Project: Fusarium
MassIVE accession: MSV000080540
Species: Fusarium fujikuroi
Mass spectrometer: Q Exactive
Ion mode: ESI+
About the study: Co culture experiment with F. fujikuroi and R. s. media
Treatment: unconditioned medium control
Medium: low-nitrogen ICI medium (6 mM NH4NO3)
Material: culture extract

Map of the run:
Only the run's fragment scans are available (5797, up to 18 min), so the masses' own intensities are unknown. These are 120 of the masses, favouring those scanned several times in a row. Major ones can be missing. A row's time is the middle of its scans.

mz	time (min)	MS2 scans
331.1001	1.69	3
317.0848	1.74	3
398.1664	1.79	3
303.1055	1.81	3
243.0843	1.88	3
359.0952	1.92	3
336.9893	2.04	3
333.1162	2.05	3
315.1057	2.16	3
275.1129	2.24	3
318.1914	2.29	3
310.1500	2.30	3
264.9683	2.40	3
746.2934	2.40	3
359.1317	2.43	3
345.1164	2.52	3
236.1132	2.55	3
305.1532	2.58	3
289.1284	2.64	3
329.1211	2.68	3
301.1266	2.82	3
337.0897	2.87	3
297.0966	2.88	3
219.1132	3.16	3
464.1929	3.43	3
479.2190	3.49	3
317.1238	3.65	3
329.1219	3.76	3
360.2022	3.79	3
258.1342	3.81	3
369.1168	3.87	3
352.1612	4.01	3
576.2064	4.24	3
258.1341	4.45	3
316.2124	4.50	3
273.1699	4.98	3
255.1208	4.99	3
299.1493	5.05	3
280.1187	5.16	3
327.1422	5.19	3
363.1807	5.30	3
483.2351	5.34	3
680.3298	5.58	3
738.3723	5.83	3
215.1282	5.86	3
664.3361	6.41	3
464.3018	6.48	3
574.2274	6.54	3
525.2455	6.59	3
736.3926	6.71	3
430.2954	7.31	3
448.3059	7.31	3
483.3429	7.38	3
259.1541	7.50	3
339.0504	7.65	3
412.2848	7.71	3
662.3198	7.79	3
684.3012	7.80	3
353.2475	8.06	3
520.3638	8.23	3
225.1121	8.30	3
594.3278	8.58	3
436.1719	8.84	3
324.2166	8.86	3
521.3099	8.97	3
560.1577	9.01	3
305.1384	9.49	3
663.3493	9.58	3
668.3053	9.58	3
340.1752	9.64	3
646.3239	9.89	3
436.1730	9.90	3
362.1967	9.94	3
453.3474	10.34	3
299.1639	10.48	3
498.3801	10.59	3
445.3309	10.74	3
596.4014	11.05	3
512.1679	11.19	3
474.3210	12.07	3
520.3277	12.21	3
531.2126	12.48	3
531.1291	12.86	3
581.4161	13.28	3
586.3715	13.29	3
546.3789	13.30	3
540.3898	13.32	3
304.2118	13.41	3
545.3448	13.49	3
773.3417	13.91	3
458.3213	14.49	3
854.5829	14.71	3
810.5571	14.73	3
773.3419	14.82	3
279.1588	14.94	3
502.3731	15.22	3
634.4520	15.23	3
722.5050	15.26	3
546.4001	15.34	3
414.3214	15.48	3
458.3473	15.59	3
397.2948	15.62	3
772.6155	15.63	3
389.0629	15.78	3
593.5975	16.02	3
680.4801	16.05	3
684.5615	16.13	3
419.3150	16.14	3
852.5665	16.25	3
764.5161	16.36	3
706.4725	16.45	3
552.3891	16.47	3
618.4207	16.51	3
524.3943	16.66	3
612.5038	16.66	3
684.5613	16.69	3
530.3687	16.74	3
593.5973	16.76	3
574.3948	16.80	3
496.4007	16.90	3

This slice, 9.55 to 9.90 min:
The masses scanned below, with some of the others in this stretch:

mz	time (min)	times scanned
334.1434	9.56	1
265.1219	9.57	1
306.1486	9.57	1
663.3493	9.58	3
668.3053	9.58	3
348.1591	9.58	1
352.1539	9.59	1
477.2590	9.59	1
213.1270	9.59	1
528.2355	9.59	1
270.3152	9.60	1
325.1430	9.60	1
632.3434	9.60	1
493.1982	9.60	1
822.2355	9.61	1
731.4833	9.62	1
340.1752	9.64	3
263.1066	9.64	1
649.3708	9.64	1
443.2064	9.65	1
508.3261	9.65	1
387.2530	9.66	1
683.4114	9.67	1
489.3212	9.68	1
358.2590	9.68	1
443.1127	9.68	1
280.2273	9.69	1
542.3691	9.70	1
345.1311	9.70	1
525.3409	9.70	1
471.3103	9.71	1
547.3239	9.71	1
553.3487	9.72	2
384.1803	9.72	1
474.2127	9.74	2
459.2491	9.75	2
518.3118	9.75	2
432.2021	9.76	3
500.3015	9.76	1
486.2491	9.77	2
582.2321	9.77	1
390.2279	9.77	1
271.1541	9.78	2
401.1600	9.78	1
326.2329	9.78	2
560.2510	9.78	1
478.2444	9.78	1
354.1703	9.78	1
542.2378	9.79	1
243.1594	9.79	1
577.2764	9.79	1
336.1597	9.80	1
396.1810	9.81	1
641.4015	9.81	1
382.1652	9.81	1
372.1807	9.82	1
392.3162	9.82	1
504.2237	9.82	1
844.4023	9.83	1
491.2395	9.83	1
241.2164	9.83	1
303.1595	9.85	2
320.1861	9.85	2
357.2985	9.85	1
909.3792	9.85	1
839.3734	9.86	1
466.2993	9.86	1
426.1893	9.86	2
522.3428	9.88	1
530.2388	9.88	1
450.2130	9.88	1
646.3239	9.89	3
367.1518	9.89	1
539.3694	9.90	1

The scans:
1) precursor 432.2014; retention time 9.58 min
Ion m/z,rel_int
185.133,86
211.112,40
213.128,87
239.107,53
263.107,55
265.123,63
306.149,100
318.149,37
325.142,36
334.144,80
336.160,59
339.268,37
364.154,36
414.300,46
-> Likely calcium adduct ion: CaC17H34N3O7+. Confidence 0.72.

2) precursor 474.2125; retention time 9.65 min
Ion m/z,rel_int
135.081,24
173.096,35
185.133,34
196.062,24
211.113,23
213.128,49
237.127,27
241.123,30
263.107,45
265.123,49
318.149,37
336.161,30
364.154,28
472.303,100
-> C25H32NO8+; most likely C25H31NO8 as [M+H]+. No structure assigned. Confidence 0.93.
Peaks:
- 364.154: C22H22NO4+
- 336.161: C21H22NO3+
- 318.149: C18H22O5+•
- 265.123: C18H17O2+
- 263.107: C18H15O2+
- 241.123: C16H17O2+
- 237.127: C17H17O+
- 213.128: C15H17O+
- 211.113: C15H15O+
- 196.062: C9H10NO4+
- 185.133: C14H17+
- 173.096: C12H13O+
- 135.081: C9H11O+

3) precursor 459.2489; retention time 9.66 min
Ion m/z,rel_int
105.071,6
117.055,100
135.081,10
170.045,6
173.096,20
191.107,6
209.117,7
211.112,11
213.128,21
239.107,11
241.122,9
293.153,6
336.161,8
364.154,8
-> Tentative composition C25H35N2O6+. This scan alone may not settle the call. Confidence 0.83.
Peaks:
- 364.154: C22H22NO4+
- 293.153: C20H21O2+
- 241.122: C16H17O2+
- 239.107: C16H15O2+
- 213.128: C15H17O+
- 211.112: C15H15O+
- 191.107: C12H15O2+
- 173.096: C12H13O+
- 170.045: C7H8NO4+
- 135.081: C9H11O+
- 117.055: C5H9O3+
- 105.071: C8H9+

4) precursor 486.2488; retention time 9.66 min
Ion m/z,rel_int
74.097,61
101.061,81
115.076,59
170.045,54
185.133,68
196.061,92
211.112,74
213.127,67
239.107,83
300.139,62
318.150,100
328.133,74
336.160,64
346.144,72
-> Tentative composition C27H36NO7+. Confidence 0.61.
Peaks:
- 346.144: C19H22O6+•
- 336.160: C21H22NO3+
- 328.133: C19H20O5+•
- 239.107: C16H15O2+
- 213.127: C15H17O+
- 211.112: C15H15O+
- 196.061: C9H10NO4+
- 185.133: C14H17+
- 170.045: C7H8NO4+
- 115.076: C6H11O2+
- 101.061: C5H9O2+

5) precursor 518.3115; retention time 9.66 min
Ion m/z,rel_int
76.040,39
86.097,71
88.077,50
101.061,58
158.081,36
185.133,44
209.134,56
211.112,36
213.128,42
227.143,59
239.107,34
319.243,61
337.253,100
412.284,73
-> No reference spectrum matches. Formula candidates: C29H44NO7+ 0.71. Under C29H44NO7+: assigned product ions: 412.284 C26H38NO3+, 337.253 C24H33O+, 319.243 C24H31+, 239.107 C16H15O2+, 227.143 C16H19O+, 213.128 C15H17O+, 211.112 C15H15O+, 209.134 C16H17+, 185.133 C14H17+, 158.081 C7H12NO3+, 101.061 C5H9O2+.

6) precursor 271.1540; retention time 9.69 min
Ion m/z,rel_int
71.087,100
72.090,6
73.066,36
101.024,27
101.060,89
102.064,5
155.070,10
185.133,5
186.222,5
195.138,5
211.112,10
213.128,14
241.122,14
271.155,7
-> Tentative composition C14H23O5+. Confidence 0.88.
Peaks:
- 271.155: precursor
- 195.138: C12H19O2+ loss of C2H4O3
- 155.070: C8H11O3+
- 101.060: C5H9O2+
- 101.024: C4H5O3+
- 73.066: C4H9O+
- 71.087: C5H11+

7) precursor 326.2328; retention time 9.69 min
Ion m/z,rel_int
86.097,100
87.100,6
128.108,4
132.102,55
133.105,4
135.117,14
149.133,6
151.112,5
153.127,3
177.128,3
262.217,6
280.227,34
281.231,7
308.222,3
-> [M+H]+ of C18H31NO4; probably N-<9,10-dihydrojasmonoyl>-(S)-isoleucine, CCCCCC1C(=O)CCC1CC(=O)NC(C(=O)O)C(C)CC or a near isomer. Confidence 0.71.
Peaks:
- 280.227: C17H30NO2+ loss of CH2O2
- 262.217: C17H28NO+ loss of CH2O2 + H2O
- 151.112: C10H15O+
- 149.133: C11H17+
- 135.117: C10H15+
- 132.102: C6H14NO2+
- 86.097: C5H12N+

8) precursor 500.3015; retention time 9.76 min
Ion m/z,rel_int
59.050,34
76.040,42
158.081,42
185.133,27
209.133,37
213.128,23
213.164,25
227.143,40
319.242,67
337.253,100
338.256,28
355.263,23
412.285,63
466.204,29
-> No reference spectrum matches. Formula candidates: C29H42NO6+ 0.47; C26H46NO6S+ 0.12. Fragments with one fitting formula: 76.040 C2H6NO2+, 59.050 C3H7O+.

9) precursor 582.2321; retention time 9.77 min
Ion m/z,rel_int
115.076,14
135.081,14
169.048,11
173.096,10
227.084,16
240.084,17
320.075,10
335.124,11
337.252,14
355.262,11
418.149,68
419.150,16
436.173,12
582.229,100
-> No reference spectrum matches. Formula candidates: C29H37NNaO10+ 0.09.

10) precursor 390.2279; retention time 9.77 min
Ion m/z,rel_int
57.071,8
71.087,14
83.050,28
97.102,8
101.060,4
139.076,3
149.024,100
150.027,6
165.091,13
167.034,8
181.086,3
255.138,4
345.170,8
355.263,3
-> C22H32NO5+; most likely C22H28O5 as [M+NH4]+. No structure assigned. Confidence 0.94.
Peaks:
- 345.170: C20H25O5+ loss of C2H7N
- 255.138: C17H19O2+
- 167.034: C8H7O4+
- 165.091: C10H13O2+
- 149.024: C8H5O3+
- 101.060: C5H9O2+
- 97.102: C7H13+
- 83.050: C5H7O+
- 71.087: C5H11+
- 57.071: C4H9+

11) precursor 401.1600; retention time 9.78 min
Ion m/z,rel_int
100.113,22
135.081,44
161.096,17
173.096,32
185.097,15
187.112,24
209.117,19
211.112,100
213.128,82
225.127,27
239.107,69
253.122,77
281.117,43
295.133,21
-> C22H25O7+; most likely C22H24O7 as [M+H]+. No structure assigned. Confidence 0.82.
Peaks:
- 295.133: C19H19O3+
- 281.117: C18H17O3+
- 253.122: C17H17O2+
- 239.107: C16H15O2+
- 225.127: C16H17O+
- 213.128: C15H17O+
- 211.112: C15H15O+
- 209.117: C12H17O3+
- 187.112: C13H15O+
- 185.097: C13H13O+
- 173.096: C12H13O+
- 161.096: C11H13O+
- 135.081: C9H11O+

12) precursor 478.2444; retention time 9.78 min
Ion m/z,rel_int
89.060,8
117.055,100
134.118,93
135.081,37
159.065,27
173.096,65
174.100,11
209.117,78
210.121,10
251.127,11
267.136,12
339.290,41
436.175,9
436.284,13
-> Composition C25H36NO8+; not identified further. Confidence 0.99. Class: Benzene and substituted derivatives.
Peaks:
- 251.127: C14H19O4+
- 209.117: C12H17O3+
- 173.096: C12H13O+
- 159.065: C7H11O4+
- 135.081: C9H11O+
- 117.055: C5H9O3+
- 89.060: C4H9O2+

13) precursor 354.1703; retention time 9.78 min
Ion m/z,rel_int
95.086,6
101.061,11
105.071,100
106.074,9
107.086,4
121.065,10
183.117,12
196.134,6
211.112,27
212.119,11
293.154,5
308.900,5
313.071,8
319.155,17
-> Composition C21H24NO4+; not identified further. This ion alone may not settle the call. Confidence 0.90.
Peaks:
- 293.154: C20H21O2+ loss of CH3NO2
- 211.112: C15H15O+
- 196.134: C11H18NO2+
- 183.117: C14H15+
- 121.065: C8H9O+
- 107.086: C8H11+
- 105.071: C8H9+
- 101.061: C5H9O2+
- 95.086: C7H11+

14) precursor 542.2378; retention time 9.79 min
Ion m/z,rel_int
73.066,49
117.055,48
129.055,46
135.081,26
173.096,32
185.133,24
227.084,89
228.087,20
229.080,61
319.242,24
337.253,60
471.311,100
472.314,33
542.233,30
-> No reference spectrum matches. No formula scored well. Fragments with one fitting formula: 117.055 C5H9O3+, 73.066 C4H9O+.

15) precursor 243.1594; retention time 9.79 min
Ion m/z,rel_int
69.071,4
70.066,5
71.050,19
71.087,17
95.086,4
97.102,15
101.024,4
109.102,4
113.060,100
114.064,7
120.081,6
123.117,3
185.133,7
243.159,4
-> C13H23O4+; most likely C13H22O4 as [M+H]+. No structure assigned. Confidence 0.83.
Peaks:
- 243.159: precursor
- 113.060: C6H9O2+
- 97.102: C7H13+
- 95.086: C7H11+
- 71.087: C5H11+
- 71.050: C4H7O+

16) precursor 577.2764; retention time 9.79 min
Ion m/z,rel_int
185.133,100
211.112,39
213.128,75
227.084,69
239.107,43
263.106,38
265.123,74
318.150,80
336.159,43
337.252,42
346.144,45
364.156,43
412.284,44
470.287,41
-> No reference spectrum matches. No formula scored well.

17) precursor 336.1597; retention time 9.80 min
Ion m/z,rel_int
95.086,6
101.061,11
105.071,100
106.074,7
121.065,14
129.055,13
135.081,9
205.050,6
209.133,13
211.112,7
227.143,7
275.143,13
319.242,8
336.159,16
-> Composition C21H22NO3+; not identified further. Confidence 0.98.
Peaks:
- 336.159: precursor
- 275.143: C20H19O+ loss of CH3NO2
- 227.143: C16H19O+
- 211.112: C15H15O+
- 209.133: C16H17+
- 135.081: C9H11O+
- 129.055: C6H9O3+
- 121.065: C8H9O+
- 105.071: C8H9+
- 101.061: C5H9O2+
- 95.086: C7H11+

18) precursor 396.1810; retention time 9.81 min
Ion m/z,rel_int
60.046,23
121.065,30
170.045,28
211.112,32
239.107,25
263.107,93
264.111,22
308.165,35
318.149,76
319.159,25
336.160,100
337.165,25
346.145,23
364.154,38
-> C23H26NO5+; most likely C23H25NO5 as [M+H]+. No structure assigned. Confidence 0.80.
Peaks:
- 364.154: C22H22NO4+ loss of CH4O
- 346.145: C22H20NO3+
- 336.160: C21H22NO3+ loss of C2H4O2
- 319.159: C21H21NO2+•
- 318.149: C21H20NO2+ loss of C2H6O3
- 308.165: C20H22NO2+ loss of C3H4O3
- 263.107: C18H15O2+
- 239.107: C16H15O2+
- 211.112: C15H15O+
- 170.045: C7H8NO4+
- 121.065: C8H9O+
- 60.046: C2H6NO+

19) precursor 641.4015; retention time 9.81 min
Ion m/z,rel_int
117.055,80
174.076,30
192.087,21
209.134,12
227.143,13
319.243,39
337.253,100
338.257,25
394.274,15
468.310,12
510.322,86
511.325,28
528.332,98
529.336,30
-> C33H57N2O10+; most likely C33H53NO10 as [M+NH4]+. No structure assigned. Confidence 0.92.
Peaks:
- 528.332: C31H46NO6+
- 510.322: C31H44NO5+
- 468.310: C26H44O7+•
- 394.274: C23H38O5+•
- 337.253: C24H33O+
- 319.243: C24H31+
- 227.143: C16H19O+
- 209.134: C16H17+
- 192.087: C7H14NO5+
- 174.076: C7H12NO4+
- 117.055: C5H9O3+

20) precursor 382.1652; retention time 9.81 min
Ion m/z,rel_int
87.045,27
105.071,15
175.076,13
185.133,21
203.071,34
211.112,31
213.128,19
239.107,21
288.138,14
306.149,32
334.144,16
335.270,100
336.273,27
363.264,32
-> Composition C22H24NO5+; not identified further. This scan alone may not settle the call. Confidence 0.97.
Peaks:
- 334.144: C21H20NO3+ loss of CH4O2
- 306.149: C20H20NO2+ loss of C2H4O3
- 288.138: C20H18NO+ loss of C2H6O4
- 239.107: C16H15O2+
- 213.128: C15H17O+
- 211.112: C15H15O+
- 203.071: C12H11O3+
- 185.133: C14H17+
- 175.076: C11H11O2+
- 105.071: C8H9+
- 87.045: C4H7O2+

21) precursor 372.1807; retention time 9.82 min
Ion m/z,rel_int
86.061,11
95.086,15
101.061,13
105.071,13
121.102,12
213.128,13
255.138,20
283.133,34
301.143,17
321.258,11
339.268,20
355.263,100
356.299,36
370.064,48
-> Tentative composition C21H26NO5+.

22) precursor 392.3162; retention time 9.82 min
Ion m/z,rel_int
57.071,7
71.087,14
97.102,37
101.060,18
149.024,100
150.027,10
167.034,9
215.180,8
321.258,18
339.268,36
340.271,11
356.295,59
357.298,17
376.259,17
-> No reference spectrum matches. No formula scored well. Losses from the precursor: 2 H2O to 356.295. Fragments with one fitting formula: 101.060 C5H9O2+, 97.102 C7H13+, 71.087 C5H11+, 57.071 C4H9+.

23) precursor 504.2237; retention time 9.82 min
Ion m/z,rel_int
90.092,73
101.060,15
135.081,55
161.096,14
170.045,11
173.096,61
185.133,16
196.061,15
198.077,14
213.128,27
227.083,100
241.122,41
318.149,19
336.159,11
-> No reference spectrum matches. No formula scored well. Fragments with one fitting formula: 101.060 C5H9O2+, 90.092 C4H12NO+.

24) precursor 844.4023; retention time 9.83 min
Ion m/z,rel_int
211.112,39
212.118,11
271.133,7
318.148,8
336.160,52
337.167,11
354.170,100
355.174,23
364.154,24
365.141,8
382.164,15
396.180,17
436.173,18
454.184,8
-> Tentative composition C46H58N3O12+. This ion alone may not settle the call. Confidence 0.54.
Peaks:
- 364.154: C22H22NO4+
- 354.170: C21H24NO4+
- 337.167: C18H25O6+
- 336.160: C21H22NO3+
- 271.133: C17H19O3+
- 211.112: C15H15O+

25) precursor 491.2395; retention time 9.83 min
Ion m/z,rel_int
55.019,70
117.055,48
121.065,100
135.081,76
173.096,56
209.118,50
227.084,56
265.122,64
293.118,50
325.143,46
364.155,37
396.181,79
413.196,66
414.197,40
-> Tentative composition C25H35N2O8+. This ion alone may not settle the call. Confidence 0.57.
Peaks:
- 396.181: C23H26NO5+
- 364.155: C22H22NO4+
- 325.143: C20H21O4+
- 265.122: C18H17O2+
- 209.118: C12H17O3+
- 173.096: C12H13O+
- 135.081: C9H11O+
- 121.065: C8H9O+
- 117.055: C5H9O3+
- 55.019: C3H3O+

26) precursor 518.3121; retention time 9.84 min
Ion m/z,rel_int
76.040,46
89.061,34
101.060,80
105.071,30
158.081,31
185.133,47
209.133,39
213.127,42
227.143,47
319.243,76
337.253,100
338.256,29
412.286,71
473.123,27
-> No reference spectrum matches. Formula candidates: C29H44NO7+ 0.51. Under C29H44NO7+: peaks explained: 412.286 C26H38NO3+, 337.253 C24H33O+, 319.243 C24H31+, 227.143 C16H19O+, 213.127 C15H17O+, 209.133 C16H17+, 185.133 C14H17+, 158.081 C7H12NO3+, 105.071 C8H9+, 101.060 C5H9O2+.

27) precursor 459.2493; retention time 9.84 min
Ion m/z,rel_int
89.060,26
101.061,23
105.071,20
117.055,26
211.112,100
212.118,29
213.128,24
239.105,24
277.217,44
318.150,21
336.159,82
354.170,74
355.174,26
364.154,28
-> C25H35N2O6+; most likely C25H31NO6 as [M+NH4]+. No structure assigned. Confidence 0.77.
Peaks:
- 364.154: C22H22NO4+
- 354.170: C21H24NO4+
- 336.159: C18H24O6+•
- 277.217: C18H29O2+
- 213.128: C15H17O+
- 211.112: C15H15O+
- 117.055: C5H9O3+
- 105.071: C8H9+
- 101.061: C5H9O2+

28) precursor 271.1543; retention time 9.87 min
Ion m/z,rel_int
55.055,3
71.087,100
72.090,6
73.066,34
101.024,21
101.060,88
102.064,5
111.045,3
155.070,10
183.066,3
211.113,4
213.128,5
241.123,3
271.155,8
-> Tentative composition C14H23O5+. Confidence 0.88.
Peaks:
- 271.155: precursor
- 155.070: C8H11O3+
- 101.060: C5H9O2+
- 101.024: C4H5O3+
- 73.066: C4H9O+
- 71.087: C5H11+

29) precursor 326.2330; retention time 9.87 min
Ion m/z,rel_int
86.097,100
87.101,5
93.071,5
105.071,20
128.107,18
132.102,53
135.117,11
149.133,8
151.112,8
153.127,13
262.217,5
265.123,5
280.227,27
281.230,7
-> [M+H]+ of C18H31NO4; probably N-<9,10-dihydrojasmonoyl>-(S)-isoleucine, CCCCCC1C(=O)CCC1CC(=O)NC(C(=O)O)C(C)CC or a near isomer. Confidence 0.70. Class: Carboxylic acids and derivatives.
Peaks:
- 280.227: C17H30NO2+ loss of CH2O2
- 262.217: C17H28NO+ loss of CH2O2 + H2O
- 153.127: C10H17O+
- 151.112: C10H15O+
- 149.133: C11H17+
- 135.117: C10H15+
- 132.102: C6H14NO2+
- 128.107: C7H14NO+
- 105.071: C8H9+
- 93.071: C7H9+
- 86.097: C5H12N+

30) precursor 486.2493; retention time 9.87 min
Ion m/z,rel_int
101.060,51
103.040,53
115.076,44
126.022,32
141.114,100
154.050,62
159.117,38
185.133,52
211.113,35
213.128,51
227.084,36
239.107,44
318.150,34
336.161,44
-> Tentative composition C27H36NO7+. This ion alone may not settle the call. Confidence 0.67.
Peaks:
- 336.161: C21H22NO3+
- 239.107: C16H15O2+
- 213.128: C15H17O+
- 211.113: C15H15O+
- 185.133: C14H17+
- 159.117: C12H15+
- 154.050: C7H8NO3+
- 115.076: C6H11O2+
- 103.040: C4H7O3+
- 101.060: C5H9O2+

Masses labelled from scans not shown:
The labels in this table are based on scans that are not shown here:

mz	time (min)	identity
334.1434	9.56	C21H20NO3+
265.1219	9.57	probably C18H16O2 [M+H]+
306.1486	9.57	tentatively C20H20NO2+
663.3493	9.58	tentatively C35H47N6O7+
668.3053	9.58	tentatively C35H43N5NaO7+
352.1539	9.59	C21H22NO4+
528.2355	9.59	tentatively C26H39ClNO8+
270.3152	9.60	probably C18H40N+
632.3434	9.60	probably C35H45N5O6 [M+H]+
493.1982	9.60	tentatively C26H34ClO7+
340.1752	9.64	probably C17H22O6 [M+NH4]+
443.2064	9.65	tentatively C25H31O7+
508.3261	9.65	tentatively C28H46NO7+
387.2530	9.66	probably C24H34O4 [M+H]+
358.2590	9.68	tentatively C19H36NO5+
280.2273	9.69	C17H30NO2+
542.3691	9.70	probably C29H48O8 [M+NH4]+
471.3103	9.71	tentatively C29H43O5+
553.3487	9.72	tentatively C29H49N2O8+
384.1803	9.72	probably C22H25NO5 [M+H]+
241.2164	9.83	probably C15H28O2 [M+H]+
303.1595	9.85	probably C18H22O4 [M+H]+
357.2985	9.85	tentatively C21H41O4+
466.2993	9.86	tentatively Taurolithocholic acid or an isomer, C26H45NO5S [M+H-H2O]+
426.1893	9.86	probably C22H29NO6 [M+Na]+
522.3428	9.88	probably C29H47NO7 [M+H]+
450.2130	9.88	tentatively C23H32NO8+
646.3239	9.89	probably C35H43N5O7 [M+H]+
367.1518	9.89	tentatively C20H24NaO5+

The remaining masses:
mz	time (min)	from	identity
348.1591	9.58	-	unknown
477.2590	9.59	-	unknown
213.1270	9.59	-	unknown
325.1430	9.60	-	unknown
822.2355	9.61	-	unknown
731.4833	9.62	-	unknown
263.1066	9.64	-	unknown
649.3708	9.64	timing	probably [M+NH4]+ of the molecule that gives 632.3434 (C35H45N5O6)
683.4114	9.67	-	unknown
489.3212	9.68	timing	probably [M+H-2H2O]+ of the molecule that gives 542.3691 (C29H48O8)
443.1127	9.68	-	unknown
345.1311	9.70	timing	probably [M+Na]+ of the molecule that gives 340.1752 (C17H22O6)
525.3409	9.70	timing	probably [M+H]+ of the molecule that gives 542.3691 (C29H48O8)
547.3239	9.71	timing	probably [M+Na]+ of the molecule that gives 542.3691 (C29H48O8)
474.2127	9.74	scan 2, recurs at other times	probably C25H31NO8 [M+H]+ (perhaps background, or a peak's tail)
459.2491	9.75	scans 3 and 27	probably C25H31NO6 [M+NH4]+
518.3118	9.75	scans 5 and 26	unknown
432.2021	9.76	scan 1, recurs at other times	probably a calcium adduct ion (perhaps background, or a peak's tail)
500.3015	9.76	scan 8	unknown
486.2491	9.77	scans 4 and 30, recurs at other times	tentatively C27H36NO7+ (perhaps background, or a peak's tail)
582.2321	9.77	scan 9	unknown
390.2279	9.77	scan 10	probably C22H28O5 [M+NH4]+
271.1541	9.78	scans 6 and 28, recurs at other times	tentatively C14H23O5+ (perhaps background, or a peak's tail)
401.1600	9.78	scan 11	probably C22H24O7 [M+H]+
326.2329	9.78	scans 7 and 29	likely N-<9,10-dihydrojasmonoyl>-(S)-isoleucine or an isomer, C18H31NO4 [M+H]+
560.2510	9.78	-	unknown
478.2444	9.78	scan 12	C25H36NO8+
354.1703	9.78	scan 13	probably C21H24NO4+
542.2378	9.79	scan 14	unknown
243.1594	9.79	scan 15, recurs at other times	probably C13H22O4 [M+H]+ (perhaps background, or a peak's tail)
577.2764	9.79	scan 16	unknown
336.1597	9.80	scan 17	C21H22NO3+
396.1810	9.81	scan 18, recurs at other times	probably C23H25NO5 [M+H]+ (perhaps background, or a peak's tail)
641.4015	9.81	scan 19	probably C33H53NO10 [M+NH4]+
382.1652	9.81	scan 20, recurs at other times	probably C22H24NO5+ (perhaps background, or a peak's tail)
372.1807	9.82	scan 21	tentatively C21H26NO5+
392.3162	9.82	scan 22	unknown
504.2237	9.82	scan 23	unknown
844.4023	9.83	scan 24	tentatively C46H58N3O12+
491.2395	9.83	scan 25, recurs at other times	tentatively C25H35N2O8+ (perhaps background, or a peak's tail)
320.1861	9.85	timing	probably [M+NH4]+ of the molecule that gives 303.1595 (C18H22O4)
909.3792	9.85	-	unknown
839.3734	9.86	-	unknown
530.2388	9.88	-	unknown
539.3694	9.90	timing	probably [M+NH4]+ of the molecule that gives 522.3428 (C29H47NO7)

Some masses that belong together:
- At 9.60 min, 2 masses probably come from one molecule, C35H45N5O6: 632.3434 [M+H]+ and 649.3708 [M+NH4]+.
- At 9.64 min, 2 masses probably come from one molecule, C17H22O6: 340.1752 [M+NH4]+ and 345.1311 [M+Na]+.
- At 9.70 min, 4 masses probably come from one molecule, C29H48O8: 542.3691 [M+NH4]+, 525.3409 [M+H]+, 547.3239 [M+Na]+ and 489.3212 [M+H-2H2O]+.
- At 9.85 min, 2 masses probably come from one molecule, C18H22O4: 303.1595 [M+H]+ and 320.1861 [M+NH4]+.
- At 9.88 min, 2 masses probably come from one molecule, C29H47NO7: 522.3428 [M+H]+ and 539.3694 [M+NH4]+.